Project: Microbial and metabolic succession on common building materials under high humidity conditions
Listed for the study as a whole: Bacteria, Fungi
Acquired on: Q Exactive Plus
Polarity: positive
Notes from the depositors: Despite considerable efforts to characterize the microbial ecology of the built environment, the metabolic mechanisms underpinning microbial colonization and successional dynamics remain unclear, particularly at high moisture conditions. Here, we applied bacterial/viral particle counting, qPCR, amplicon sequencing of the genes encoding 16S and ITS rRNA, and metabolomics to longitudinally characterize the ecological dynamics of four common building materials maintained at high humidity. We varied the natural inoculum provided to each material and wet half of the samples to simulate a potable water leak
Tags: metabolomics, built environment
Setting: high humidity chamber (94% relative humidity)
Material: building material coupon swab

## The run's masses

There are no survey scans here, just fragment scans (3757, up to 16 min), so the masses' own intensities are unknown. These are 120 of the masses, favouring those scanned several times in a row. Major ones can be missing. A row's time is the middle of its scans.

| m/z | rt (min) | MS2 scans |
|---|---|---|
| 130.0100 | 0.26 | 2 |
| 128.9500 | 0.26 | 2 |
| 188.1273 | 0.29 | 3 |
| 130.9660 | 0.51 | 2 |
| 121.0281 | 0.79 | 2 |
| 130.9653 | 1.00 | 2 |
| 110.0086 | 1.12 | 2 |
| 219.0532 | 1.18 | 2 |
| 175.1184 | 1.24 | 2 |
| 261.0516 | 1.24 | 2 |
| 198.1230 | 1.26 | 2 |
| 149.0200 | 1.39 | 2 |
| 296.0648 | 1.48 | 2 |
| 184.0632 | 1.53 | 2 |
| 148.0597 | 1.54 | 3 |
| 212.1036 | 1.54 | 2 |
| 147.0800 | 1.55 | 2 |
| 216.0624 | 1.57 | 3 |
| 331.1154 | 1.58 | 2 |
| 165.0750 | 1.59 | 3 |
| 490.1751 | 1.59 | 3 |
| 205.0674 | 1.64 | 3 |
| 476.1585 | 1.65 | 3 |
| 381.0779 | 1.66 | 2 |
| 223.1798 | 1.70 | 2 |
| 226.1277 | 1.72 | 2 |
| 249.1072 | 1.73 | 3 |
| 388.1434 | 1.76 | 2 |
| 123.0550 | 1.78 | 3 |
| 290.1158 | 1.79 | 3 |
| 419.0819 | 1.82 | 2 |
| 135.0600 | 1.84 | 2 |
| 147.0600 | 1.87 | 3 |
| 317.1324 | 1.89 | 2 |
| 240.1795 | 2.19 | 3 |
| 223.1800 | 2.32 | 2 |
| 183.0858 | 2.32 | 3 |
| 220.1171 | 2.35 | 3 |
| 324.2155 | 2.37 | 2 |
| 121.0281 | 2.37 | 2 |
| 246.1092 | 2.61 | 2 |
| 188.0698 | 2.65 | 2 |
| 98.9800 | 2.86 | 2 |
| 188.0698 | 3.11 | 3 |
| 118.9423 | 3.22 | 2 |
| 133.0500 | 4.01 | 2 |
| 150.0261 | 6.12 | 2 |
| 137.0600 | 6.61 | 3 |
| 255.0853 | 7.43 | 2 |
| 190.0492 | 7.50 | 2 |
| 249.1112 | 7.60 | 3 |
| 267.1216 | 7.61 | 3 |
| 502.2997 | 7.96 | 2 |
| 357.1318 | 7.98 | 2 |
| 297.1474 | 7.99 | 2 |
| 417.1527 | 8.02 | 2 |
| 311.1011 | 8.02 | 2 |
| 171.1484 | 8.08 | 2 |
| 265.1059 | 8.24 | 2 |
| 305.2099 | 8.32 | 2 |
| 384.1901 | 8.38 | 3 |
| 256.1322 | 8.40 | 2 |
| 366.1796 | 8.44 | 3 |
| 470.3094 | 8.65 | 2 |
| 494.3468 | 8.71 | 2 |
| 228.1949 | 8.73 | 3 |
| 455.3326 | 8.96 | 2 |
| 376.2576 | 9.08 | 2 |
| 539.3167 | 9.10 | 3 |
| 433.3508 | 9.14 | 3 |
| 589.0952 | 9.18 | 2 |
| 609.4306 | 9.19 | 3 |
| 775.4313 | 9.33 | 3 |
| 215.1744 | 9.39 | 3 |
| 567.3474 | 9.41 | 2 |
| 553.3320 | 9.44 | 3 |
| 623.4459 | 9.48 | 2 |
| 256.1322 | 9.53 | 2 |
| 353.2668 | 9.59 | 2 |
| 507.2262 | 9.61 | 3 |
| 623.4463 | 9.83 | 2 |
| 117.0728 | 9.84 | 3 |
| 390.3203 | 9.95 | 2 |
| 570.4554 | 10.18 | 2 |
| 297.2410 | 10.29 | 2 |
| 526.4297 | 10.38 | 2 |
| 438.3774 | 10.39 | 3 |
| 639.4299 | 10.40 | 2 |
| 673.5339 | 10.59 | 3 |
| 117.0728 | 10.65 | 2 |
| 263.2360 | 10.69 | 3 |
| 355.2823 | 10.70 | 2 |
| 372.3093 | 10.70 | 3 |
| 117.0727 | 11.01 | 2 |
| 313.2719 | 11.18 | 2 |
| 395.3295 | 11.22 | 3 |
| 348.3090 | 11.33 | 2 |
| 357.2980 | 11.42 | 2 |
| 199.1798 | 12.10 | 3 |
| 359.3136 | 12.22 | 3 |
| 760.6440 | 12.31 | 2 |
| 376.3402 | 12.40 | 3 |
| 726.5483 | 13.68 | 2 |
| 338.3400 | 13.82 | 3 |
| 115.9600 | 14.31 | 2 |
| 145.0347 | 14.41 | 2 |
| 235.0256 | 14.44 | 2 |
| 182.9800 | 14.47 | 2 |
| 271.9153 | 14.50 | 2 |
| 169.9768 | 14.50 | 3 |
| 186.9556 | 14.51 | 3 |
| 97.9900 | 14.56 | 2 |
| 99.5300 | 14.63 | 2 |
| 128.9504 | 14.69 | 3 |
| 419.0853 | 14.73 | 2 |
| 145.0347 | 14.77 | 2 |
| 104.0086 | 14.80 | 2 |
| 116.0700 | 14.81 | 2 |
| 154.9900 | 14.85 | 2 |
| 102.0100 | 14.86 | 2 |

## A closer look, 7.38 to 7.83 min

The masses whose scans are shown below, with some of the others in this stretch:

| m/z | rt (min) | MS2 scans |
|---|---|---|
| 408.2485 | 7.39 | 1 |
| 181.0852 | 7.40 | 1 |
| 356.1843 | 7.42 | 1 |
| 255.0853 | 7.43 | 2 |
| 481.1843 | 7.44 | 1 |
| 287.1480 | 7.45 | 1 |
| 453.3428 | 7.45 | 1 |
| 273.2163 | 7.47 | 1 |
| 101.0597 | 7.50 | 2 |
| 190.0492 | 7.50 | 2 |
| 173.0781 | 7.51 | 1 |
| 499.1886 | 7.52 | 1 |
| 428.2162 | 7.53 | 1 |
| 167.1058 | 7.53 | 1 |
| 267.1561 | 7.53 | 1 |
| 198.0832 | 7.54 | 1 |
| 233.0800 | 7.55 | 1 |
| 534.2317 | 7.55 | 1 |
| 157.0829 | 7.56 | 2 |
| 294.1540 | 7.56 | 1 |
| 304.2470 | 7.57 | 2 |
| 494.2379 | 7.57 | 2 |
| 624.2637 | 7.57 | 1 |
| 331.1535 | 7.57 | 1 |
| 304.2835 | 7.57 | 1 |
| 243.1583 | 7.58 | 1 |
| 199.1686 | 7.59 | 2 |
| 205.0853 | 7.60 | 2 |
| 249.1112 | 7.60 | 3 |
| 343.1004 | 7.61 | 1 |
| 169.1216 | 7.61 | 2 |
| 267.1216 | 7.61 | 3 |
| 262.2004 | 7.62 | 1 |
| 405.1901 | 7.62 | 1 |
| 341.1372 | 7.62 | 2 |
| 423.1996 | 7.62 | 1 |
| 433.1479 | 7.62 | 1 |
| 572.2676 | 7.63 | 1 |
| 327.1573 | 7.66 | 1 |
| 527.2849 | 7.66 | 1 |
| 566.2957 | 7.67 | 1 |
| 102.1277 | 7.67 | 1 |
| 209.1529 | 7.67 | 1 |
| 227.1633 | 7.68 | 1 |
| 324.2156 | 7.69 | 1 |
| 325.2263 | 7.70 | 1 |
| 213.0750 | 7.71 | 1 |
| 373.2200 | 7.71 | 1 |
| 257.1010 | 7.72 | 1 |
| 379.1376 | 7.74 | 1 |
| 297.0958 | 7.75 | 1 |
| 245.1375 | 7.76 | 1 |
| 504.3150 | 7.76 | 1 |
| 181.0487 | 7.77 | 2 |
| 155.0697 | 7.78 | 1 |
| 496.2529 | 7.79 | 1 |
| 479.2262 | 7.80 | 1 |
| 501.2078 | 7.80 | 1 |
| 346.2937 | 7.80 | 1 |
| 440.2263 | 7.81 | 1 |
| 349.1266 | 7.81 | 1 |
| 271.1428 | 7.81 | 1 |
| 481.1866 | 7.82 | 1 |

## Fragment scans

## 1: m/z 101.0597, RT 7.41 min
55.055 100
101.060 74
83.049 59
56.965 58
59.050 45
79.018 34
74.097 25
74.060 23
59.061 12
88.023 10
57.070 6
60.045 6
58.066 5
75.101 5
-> Composition C5H9O2+; not identified further. May be an in-source fragment.
Annotated peaks:
  101.060: C5H9O2+ (precursor)
  83.049: C5H7O+
  59.050: C3H7O+
  57.070: C4H9+
  55.055: C4H7+

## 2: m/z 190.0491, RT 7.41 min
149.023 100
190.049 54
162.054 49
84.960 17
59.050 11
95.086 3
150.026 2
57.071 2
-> Composition C10H8NO3+; not identified further.
Annotated peaks:
  190.049: C10H8NO3+ (precursor)
  162.054: C9H8NO2+
  149.023: C8H5O3+

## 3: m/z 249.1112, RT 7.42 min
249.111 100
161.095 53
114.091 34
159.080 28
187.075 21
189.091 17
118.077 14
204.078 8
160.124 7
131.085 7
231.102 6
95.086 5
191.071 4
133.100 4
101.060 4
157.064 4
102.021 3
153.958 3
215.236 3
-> Composition C14H17O4+; not identified further.
Annotated peaks:
  249.111: C14H17O4+ (precursor)
  231.102: C14H15O3+
  204.078: C12H12O3+•
  191.071: C11H11O3+
  189.091: C12H13O2+
  187.075: C12H11O2+
  161.095: C11H13O+
  160.124: C12H16+•
  159.080: C11H11O+
  157.064: C11H9O+
  133.100: C10H13+
  131.085: C10H11+
  118.077: C9H10+•
  101.060: C5H9O2+
  95.086: C7H11+
Ranked candidates for C14H16O4 [M+H]+:
  COC(=O)C1(C)CCc2cc(OC)ccc2C1=O, p=10%
  none of these, p=90%

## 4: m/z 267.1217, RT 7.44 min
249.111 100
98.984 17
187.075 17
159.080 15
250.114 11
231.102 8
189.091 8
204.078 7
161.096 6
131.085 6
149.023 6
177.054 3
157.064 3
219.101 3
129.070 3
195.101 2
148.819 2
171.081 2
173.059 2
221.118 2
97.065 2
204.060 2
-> Ion C14H19O5+, likely [M+H]+ of C14H18O5; structure open.
Annotated peaks:
  249.111: C14H17O4+
  231.102: C14H15O3+
  189.091: C12H13O2+
  187.075: C12H11O2+
  161.096: C11H13O+
  159.080: C11H11O+
  149.023: C8H5O3+
  131.085: C10H11+

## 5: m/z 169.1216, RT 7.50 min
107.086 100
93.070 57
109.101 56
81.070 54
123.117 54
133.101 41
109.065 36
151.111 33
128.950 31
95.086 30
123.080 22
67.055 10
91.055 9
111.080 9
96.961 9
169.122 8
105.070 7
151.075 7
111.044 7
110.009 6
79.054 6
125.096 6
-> Ion C10H17O2+, likely [M+H]+ of C10H16O2; structure open.
Annotated peaks:
  169.122: C10H17O2+ (precursor)
  151.111: C10H15O+
  133.101: C10H13+
  125.096: C8H13O+
  123.117: C9H15+
  123.080: C8H11O+
  111.080: C7H11O+
  111.044: C6H7O2+
  109.101: C8H13+
  109.065: C7H9O+
  107.086: C8H11+
  105.070: C8H9+
  95.086: C7H11+
  93.070: C7H9+
  91.055: C7H7+
  81.070: C6H9+
  79.054: C6H7+
  67.055: C5H7+

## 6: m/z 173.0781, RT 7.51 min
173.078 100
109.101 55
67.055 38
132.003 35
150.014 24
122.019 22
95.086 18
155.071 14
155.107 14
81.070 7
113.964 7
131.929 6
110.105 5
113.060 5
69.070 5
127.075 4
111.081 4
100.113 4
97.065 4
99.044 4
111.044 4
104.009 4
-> Best ion formula, uncertain: C6H14NaO4+. This spectrum alone may not be enough to confirm it.

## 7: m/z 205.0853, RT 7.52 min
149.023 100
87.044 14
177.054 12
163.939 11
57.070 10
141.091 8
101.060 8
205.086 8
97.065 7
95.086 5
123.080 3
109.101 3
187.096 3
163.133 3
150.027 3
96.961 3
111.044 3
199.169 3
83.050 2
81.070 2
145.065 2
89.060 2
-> Composition C12H13O3+; not identified further.
Annotated peaks:
  205.086: C12H13O3+ (precursor)
  177.054: C10H9O3+
  149.023: C8H5O3+
  101.060: C5H9O2+
  97.065: C6H9O+
  87.044: C4H7O2+
  57.070: C4H9+

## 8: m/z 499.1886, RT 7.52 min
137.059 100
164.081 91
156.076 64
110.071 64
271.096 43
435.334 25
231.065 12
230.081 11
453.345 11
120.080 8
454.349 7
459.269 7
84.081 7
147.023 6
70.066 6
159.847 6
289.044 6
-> Low-mass fragments fit 156.076 C6H10N3O2+, 120.080 C8H10N+, 84.081 C5H10N+, 70.066 C4H8N+.

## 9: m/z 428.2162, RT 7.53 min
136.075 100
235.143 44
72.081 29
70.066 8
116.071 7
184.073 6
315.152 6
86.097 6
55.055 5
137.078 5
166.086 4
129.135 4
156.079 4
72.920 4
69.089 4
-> [M+H]+ of C23H29N3O5; a weak lead is Tyr-Val-Phe, CC(C)C(NC(=O)C(N)Cc1ccc(O)cc1)C(=O)NC(Cc1ccccc1)C(=O)O or something close to it. Class: Carboxylic acids and derivatives.
Annotated peaks:
  235.143: C13H19N2O2+
  166.086: C9H12NO2+
  136.075: C8H10NO+
  116.071: C5H10NO2+
  86.097: C5H12N+
  72.081: C4H10N+
  70.066: C4H8N+
  55.055: C4H7+

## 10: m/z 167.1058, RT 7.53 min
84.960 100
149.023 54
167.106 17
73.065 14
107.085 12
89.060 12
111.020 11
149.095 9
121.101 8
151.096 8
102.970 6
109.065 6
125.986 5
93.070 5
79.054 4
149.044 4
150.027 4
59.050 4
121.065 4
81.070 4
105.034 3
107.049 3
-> Ion C10H15O2+, likely [M+H]+ of C10H14O2; structure open. Some main peaks are unassigned, so the spectrum may be mixed.

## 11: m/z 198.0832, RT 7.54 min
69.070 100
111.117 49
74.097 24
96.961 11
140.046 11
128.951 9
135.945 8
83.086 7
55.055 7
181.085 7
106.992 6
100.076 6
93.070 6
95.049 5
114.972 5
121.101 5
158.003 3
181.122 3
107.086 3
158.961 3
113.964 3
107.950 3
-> Best ion formula, uncertain: C10H13O4+. What was isolated is the M+1 isotope of that ion.

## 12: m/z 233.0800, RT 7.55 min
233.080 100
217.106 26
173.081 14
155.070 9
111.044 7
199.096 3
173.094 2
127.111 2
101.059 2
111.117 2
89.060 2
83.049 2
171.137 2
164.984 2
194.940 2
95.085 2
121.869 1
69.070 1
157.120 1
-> Best ion formula, uncertain: C13H13O4+.

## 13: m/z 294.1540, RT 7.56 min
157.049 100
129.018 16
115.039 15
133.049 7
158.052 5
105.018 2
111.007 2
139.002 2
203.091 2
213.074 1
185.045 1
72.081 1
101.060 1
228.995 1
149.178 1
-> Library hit: Triethyl citrate; C12H20O7; [M+NH4]+; CCOC(=O)CC(O)(CC(=O)OCC)C(=O)OCC. Class: Carboxylic acids and derivatives.
Annotated peaks:
  203.091: C9H15O5+
  157.049: C7H9O4+
  133.049: C5H9O4+
  129.018: C5H5O4+
  115.039: C5H7O3+
  111.007: C5H3O3+
  105.018: C3H5O4+

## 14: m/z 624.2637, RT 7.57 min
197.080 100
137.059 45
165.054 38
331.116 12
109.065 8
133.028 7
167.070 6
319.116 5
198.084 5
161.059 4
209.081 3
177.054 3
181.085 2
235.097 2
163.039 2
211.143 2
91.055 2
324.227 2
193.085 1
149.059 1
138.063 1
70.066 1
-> Ion C30H42NO13+, likely [M+NH4]+ of C30H38O13; structure open.
Annotated peaks:
  331.116: C18H19O6+
  319.116: C17H19O6+
  197.080: C10H13O4+
  167.070: C9H11O3+
  165.054: C9H9O3+
  137.059: C8H9O2+
  133.028: C8H5O2+
  109.065: C7H9O+

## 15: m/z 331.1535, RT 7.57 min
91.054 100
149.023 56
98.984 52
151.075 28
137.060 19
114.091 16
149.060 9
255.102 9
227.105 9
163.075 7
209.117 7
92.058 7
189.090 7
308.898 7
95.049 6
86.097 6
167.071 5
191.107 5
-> Ion C19H23O5+, likely [M+H]+ of C19H22O5; structure open.
Annotated peaks:
  255.102: C16H15O3+
  227.105: C15H15O2+
  209.117: C12H17O3+
  191.107: C12H15O2+
  189.090: C12H13O2+
  167.071: C9H11O3+
  163.075: C10H11O2+
  151.075: C9H11O2+
  149.060: C9H9O2+
  149.023: C8H5O3+
  137.060: C8H9O2+
  95.049: C6H7O+
  91.054: C7H7+

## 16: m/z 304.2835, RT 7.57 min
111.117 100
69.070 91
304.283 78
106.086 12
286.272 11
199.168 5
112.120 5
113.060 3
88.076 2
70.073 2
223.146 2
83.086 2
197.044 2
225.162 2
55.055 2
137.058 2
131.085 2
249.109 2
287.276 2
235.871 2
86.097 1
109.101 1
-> Ion C17H38NO3+, likely [M+NH4]+ of C17H34O3; structure open.
Annotated peaks:
  304.283: C17H38NO3+ (precursor)
  111.117: C8H15+
  69.070: C5H9+

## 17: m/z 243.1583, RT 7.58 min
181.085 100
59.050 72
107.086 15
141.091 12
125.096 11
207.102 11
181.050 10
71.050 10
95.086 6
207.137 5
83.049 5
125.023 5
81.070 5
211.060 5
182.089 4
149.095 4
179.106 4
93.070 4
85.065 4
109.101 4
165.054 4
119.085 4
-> Composition C13H23O4+; not identified further. This scan alone may not settle the call.
Annotated peaks:
  207.137: C13H19O2+
  181.085: C10H13O3+
  179.106: C11H15O2+
  149.095: C10H13O+
  141.091: C8H13O2+
  125.096: C8H13O+
  125.023: C6H5O3+
  107.086: C8H11+
  95.086: C7H11+
  93.070: C7H9+
  83.049: C5H7O+
  81.070: C6H9+
  71.050: C4H7O+
  59.050: C3H7O+

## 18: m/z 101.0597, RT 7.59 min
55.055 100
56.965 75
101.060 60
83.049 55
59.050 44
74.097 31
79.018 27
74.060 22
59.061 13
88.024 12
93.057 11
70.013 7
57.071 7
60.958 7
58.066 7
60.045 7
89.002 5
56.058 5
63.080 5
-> Composition C5H9O2+; not identified further. May be an in-source fragment.
Annotated peaks:
  101.060: C5H9O2+ (precursor)
  83.049: C5H7O+
  59.050: C3H7O+
  57.071: C4H9+
  55.055: C4H7+

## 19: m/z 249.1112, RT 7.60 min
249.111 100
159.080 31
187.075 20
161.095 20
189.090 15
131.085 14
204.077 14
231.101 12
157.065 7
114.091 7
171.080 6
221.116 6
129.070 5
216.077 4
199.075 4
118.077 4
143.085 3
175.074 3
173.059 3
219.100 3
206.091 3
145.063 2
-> Comes out with scan 4, and together they fit one molecule, C14H18O5, as [M+H]+ there and [M+H-H2O]+ here. That would make the ion C14H17O4+.
Annotated peaks:
  249.111: C14H17O4+ (precursor)
  231.101: C14H15O3+
  221.116: C13H17O3+
  219.100: C13H15O3+
  216.077: C13H12O3+•
  204.077: C12H12O3+•
  199.075: C13H11O2+
  189.090: C12H13O2+
  187.075: C12H11O2+
  173.059: C11H9O2+
  171.080: C12H11O+
  161.095: C11H13O+
  159.080: C11H11O+
  157.065: C11H9O+
  143.085: C11H11+
  131.085: C10H11+
  129.070: C10H9+
  118.077: C9H10+•

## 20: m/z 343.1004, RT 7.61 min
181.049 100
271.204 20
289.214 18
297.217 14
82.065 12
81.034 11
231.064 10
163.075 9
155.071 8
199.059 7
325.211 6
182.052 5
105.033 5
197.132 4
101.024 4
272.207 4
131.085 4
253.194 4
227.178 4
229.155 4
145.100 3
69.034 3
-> Ion C15H19O9+, likely [M+H-H2O]+ of C15H20O10; structure open. This scan alone may not settle the call.
Annotated peaks:
  231.064: C13H11O4+
  199.059: C9H11O5+
  181.049: C9H9O4+
  163.075: C10H11O2+
  155.071: C8H11O3+
  131.085: C10H11+
  105.033: C7H5O+
  101.024: C4H5O3+
  81.034: C5H5O+
Ranked candidates for C15H20O10 [M+H-H2O]+:
  COc1cc(C(=O)OCC2OC(O)C(O)C(O)C2O)cc(OC)c1O, p=44%
  Benzoic acid + 1O, 2MeO, O-Hex, COc1cc(C(=O)OC2OC(CO)C(O)C(O)C2O)cc(OC)c1O, p=7%
  none of these, p=49%

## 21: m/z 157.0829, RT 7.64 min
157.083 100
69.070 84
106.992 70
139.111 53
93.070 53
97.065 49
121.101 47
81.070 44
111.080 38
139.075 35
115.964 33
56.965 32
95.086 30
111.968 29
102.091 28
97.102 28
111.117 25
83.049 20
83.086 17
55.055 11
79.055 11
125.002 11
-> Best ion formula, uncertain: C6H14NaO3+. This scan alone may not settle the call. Some main peaks are unassigned, so the spectrum may be mixed.

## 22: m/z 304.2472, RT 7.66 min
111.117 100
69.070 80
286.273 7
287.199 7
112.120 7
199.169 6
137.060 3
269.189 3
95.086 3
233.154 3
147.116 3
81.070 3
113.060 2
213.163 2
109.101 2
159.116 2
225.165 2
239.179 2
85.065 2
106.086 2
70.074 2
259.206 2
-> [M+NH4]+ of C16H30O4, probably 2,2,4-Trimethyl-1,3-pentadienol diisobutyrate, CC(C)C(=O)OCC(C)(C)C(OC(=O)C(C)C)C(C)C. Class: Carboxylic acids and derivatives.
Annotated peaks:
  199.169: C12H23O2+
  111.117: C8H15+
  69.070: C5H9+
Ranked candidates for C16H30O4 [M+NH4]+:
  2,2,4-Trimethyl-1,3-pentadienol diisobutyrate, CC(C)C(=O)OCC(C)(C)C(OC(=O)C(C)C)C(C)C, p=72%
  none of these, p=28%

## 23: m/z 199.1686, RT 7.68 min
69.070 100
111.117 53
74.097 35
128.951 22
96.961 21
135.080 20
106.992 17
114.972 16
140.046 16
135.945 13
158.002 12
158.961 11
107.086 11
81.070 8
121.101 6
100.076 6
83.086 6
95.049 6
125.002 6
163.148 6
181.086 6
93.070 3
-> Composition C12H23O2+; not identified further. This scan alone may not settle the call. Some main peaks are unassigned, so the spectrum may be mixed.

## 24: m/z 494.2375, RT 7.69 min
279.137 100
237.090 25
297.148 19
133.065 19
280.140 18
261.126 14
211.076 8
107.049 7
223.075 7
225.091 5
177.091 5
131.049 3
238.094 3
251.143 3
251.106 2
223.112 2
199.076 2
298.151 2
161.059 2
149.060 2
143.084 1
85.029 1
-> Composition C25H36NO9+; not identified further. Some main peaks are unassigned, so the spectrum may be mixed.

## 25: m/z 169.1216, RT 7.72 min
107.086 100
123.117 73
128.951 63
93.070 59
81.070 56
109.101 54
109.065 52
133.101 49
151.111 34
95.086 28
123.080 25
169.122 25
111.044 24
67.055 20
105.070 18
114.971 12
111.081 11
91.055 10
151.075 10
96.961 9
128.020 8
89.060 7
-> Ion C10H17O2+, likely [M+H]+ of C10H16O2; structure open.
Annotated peaks:
  169.122: C10H17O2+ (precursor)
  151.111: C10H15O+
  133.101: C10H13+
  123.117: C9H15+
  123.080: C8H11O+
  111.081: C7H11O+
  111.044: C6H7O2+
  109.101: C8H13+
  109.065: C7H9O+
  107.086: C8H11+
  105.070: C8H9+
  95.086: C7H11+
  93.070: C7H9+
  91.055: C7H7+
  81.070: C6H9+
  67.055: C5H7+

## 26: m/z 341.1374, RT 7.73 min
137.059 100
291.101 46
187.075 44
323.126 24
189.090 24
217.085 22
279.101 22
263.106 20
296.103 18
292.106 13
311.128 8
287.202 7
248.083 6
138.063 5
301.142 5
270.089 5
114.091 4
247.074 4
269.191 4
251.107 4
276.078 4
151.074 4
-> Composition C20H21O5+; not identified further.
Annotated peaks:
  323.126: C20H19O4+
  311.128: C19H19O4+
  296.103: C18H16O4+•
  291.101: C19H15O3+
  279.101: C18H15O3+
  263.106: C18H15O2+
  251.107: C17H15O2+
  247.074: C17H11O2+
  217.085: C13H13O3+
  189.090: C12H13O2+
  187.075: C12H11O2+
  137.059: C8H9O2+

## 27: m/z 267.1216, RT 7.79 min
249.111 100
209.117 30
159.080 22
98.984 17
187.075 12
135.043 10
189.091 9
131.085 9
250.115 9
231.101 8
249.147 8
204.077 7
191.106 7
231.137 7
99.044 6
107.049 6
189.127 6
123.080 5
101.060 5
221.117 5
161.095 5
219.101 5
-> Ion C14H19O5+, likely [M+H]+ of C14H18O5; structure open.
Annotated peaks:
  249.111: C14H17O4+
  231.101: C14H15O3+
  221.117: C13H17O3+
  219.101: C13H15O3+
  209.117: C12H17O3+
  191.106: C12H15O2+
  189.127: C13H17O+
  189.091: C12H13O2+
  187.075: C12H11O2+
  161.095: C11H13O+
  159.080: C11H11O+
  135.043: C8H7O2+
  131.085: C10H11+
  123.080: C8H11O+
  107.049: C7H7O+
  101.060: C5H9O2+
  99.044: C5H7O2+

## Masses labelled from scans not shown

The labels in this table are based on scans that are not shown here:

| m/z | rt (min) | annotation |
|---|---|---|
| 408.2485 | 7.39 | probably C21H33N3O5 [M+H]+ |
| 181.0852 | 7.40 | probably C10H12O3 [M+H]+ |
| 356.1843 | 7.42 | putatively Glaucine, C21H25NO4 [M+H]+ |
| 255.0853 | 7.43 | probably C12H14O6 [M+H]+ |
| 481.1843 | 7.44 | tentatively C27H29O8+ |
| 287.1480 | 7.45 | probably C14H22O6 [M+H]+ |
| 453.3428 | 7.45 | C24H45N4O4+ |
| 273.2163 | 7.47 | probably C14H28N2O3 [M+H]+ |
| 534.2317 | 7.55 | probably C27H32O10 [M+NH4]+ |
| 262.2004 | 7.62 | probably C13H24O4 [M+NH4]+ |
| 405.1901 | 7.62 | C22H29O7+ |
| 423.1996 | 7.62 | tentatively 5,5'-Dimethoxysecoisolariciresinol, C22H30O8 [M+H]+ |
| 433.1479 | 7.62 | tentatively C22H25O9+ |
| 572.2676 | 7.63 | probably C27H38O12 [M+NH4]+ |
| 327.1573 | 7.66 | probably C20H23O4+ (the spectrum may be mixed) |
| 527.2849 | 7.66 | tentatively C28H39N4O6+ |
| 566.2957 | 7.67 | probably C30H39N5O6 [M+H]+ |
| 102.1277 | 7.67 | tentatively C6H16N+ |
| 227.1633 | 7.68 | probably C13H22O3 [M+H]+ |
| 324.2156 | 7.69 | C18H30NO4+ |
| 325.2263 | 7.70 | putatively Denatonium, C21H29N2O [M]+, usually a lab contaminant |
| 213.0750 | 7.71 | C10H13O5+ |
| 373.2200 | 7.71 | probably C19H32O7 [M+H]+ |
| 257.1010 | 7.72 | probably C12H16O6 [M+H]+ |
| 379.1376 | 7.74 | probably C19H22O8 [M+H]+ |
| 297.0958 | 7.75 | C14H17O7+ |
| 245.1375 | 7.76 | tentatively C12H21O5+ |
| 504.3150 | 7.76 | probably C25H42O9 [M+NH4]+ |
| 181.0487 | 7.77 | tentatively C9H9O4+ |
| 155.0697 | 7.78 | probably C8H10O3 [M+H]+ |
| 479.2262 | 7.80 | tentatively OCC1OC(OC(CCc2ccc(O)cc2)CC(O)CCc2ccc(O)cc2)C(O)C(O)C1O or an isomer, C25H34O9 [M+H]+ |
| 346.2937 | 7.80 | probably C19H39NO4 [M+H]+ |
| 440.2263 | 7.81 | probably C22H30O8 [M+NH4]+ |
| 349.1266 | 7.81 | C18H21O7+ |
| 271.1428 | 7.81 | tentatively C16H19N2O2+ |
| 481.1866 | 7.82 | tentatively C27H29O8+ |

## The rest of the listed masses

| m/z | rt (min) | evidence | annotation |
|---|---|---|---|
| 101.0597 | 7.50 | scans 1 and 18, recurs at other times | C5H9O2+ (perhaps background, or a peak's tail) |
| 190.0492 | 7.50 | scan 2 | C10H8NO3+ |
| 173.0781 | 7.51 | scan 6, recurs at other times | tentatively C6H14NaO4+ (perhaps background, or a peak's tail) |
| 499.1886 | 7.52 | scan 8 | unknown |
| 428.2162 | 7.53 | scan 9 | tentatively Tyr-Val-Phe or an isomer, C23H29N3O5 [M+H]+ |
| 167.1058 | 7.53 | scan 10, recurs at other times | probably C10H14O2 [M+H]+ (the spectrum may be mixed) (perhaps background, or a peak's tail) |
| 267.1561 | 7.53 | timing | probably [M+Na]+ of the molecule that gives 262.2004 (C13H24O4) |
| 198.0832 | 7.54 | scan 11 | perhaps an isotope peak of C10H13O4+ |
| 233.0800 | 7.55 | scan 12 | tentatively C13H13O4+ |
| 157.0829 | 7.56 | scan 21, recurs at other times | tentatively C6H14NaO3+ (the spectrum may be mixed) (perhaps background, or a peak's tail) |
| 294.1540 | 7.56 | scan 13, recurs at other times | putatively Triethyl citrate, C12H20O7 [M+NH4]+, usually a lab contaminant (perhaps background, or a peak's tail) |
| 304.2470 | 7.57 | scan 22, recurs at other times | likely 2,2,4-Trimethyl-1,3-pentadienol diisobutyrate, C16H30O4 [M+NH4]+, usually a lab contaminant (perhaps background, or a peak's tail) |
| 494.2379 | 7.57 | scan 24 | probably C25H36NO9+ (the spectrum may be mixed) |
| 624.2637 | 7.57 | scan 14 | probably C30H38O13 [M+NH4]+ |
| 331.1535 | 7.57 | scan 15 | probably C19H22O5 [M+H]+ |
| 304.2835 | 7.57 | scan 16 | probably C17H34O3 [M+NH4]+ |
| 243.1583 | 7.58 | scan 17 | probably C13H23O4+ |
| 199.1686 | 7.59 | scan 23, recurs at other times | probably C12H23O2+ (the spectrum may be mixed) (perhaps background, or a peak's tail) |
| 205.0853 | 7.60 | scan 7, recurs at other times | C12H13O3+ (perhaps background, or a peak's tail) |
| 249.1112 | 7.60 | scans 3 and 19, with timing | probably [M+H-H2O]+ of the molecule that gives 267.1216 (C14H18O5) |
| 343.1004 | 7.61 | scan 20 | probably C15H20O10 [M+H-H2O]+ |
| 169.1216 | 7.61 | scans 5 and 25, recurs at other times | probably C10H16O2 [M+H]+ (perhaps background, or a peak's tail) |
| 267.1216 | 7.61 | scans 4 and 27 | probably C14H18O5 [M+H]+ |
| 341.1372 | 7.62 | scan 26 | C20H21O5+ |
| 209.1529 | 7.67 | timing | probably [M+H-H2O]+ of the molecule that gives 227.1633 (C13H22O3) |
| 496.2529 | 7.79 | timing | probably [M+NH4]+ of the molecule that gives 479.2262 (C25H34O9) |
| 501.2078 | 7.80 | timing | probably [M+Na]+ of the molecule that gives 479.2262 (C25H34O9) |

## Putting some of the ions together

- At 7.61 min, 2 masses probably come from one molecule, C14H18O5: 267.1216 [M+H]+ and 249.1112 [M+H-H2O]+.
- At 7.62 min, 2 masses probably come from one molecule, C13H24O4: 262.2004 [M+NH4]+ and 267.1561 [M+Na]+.
- At 7.68 min, 2 masses probably come from one molecule, C13H22O3: 227.1633 [M+H]+ and 209.1529 [M+H-H2O]+.
- At 7.80 min, 3 masses probably come from one molecule, tentatively OCC1OC(OC(CCc2ccc(O)cc2)CC(O)CCc2ccc(O)cc2)C(O)C(O)C1O or an isomer (C25H34O9): 479.2262 [M+H]+, 501.2078 [M+Na]+ and 496.2529 [M+NH4]+.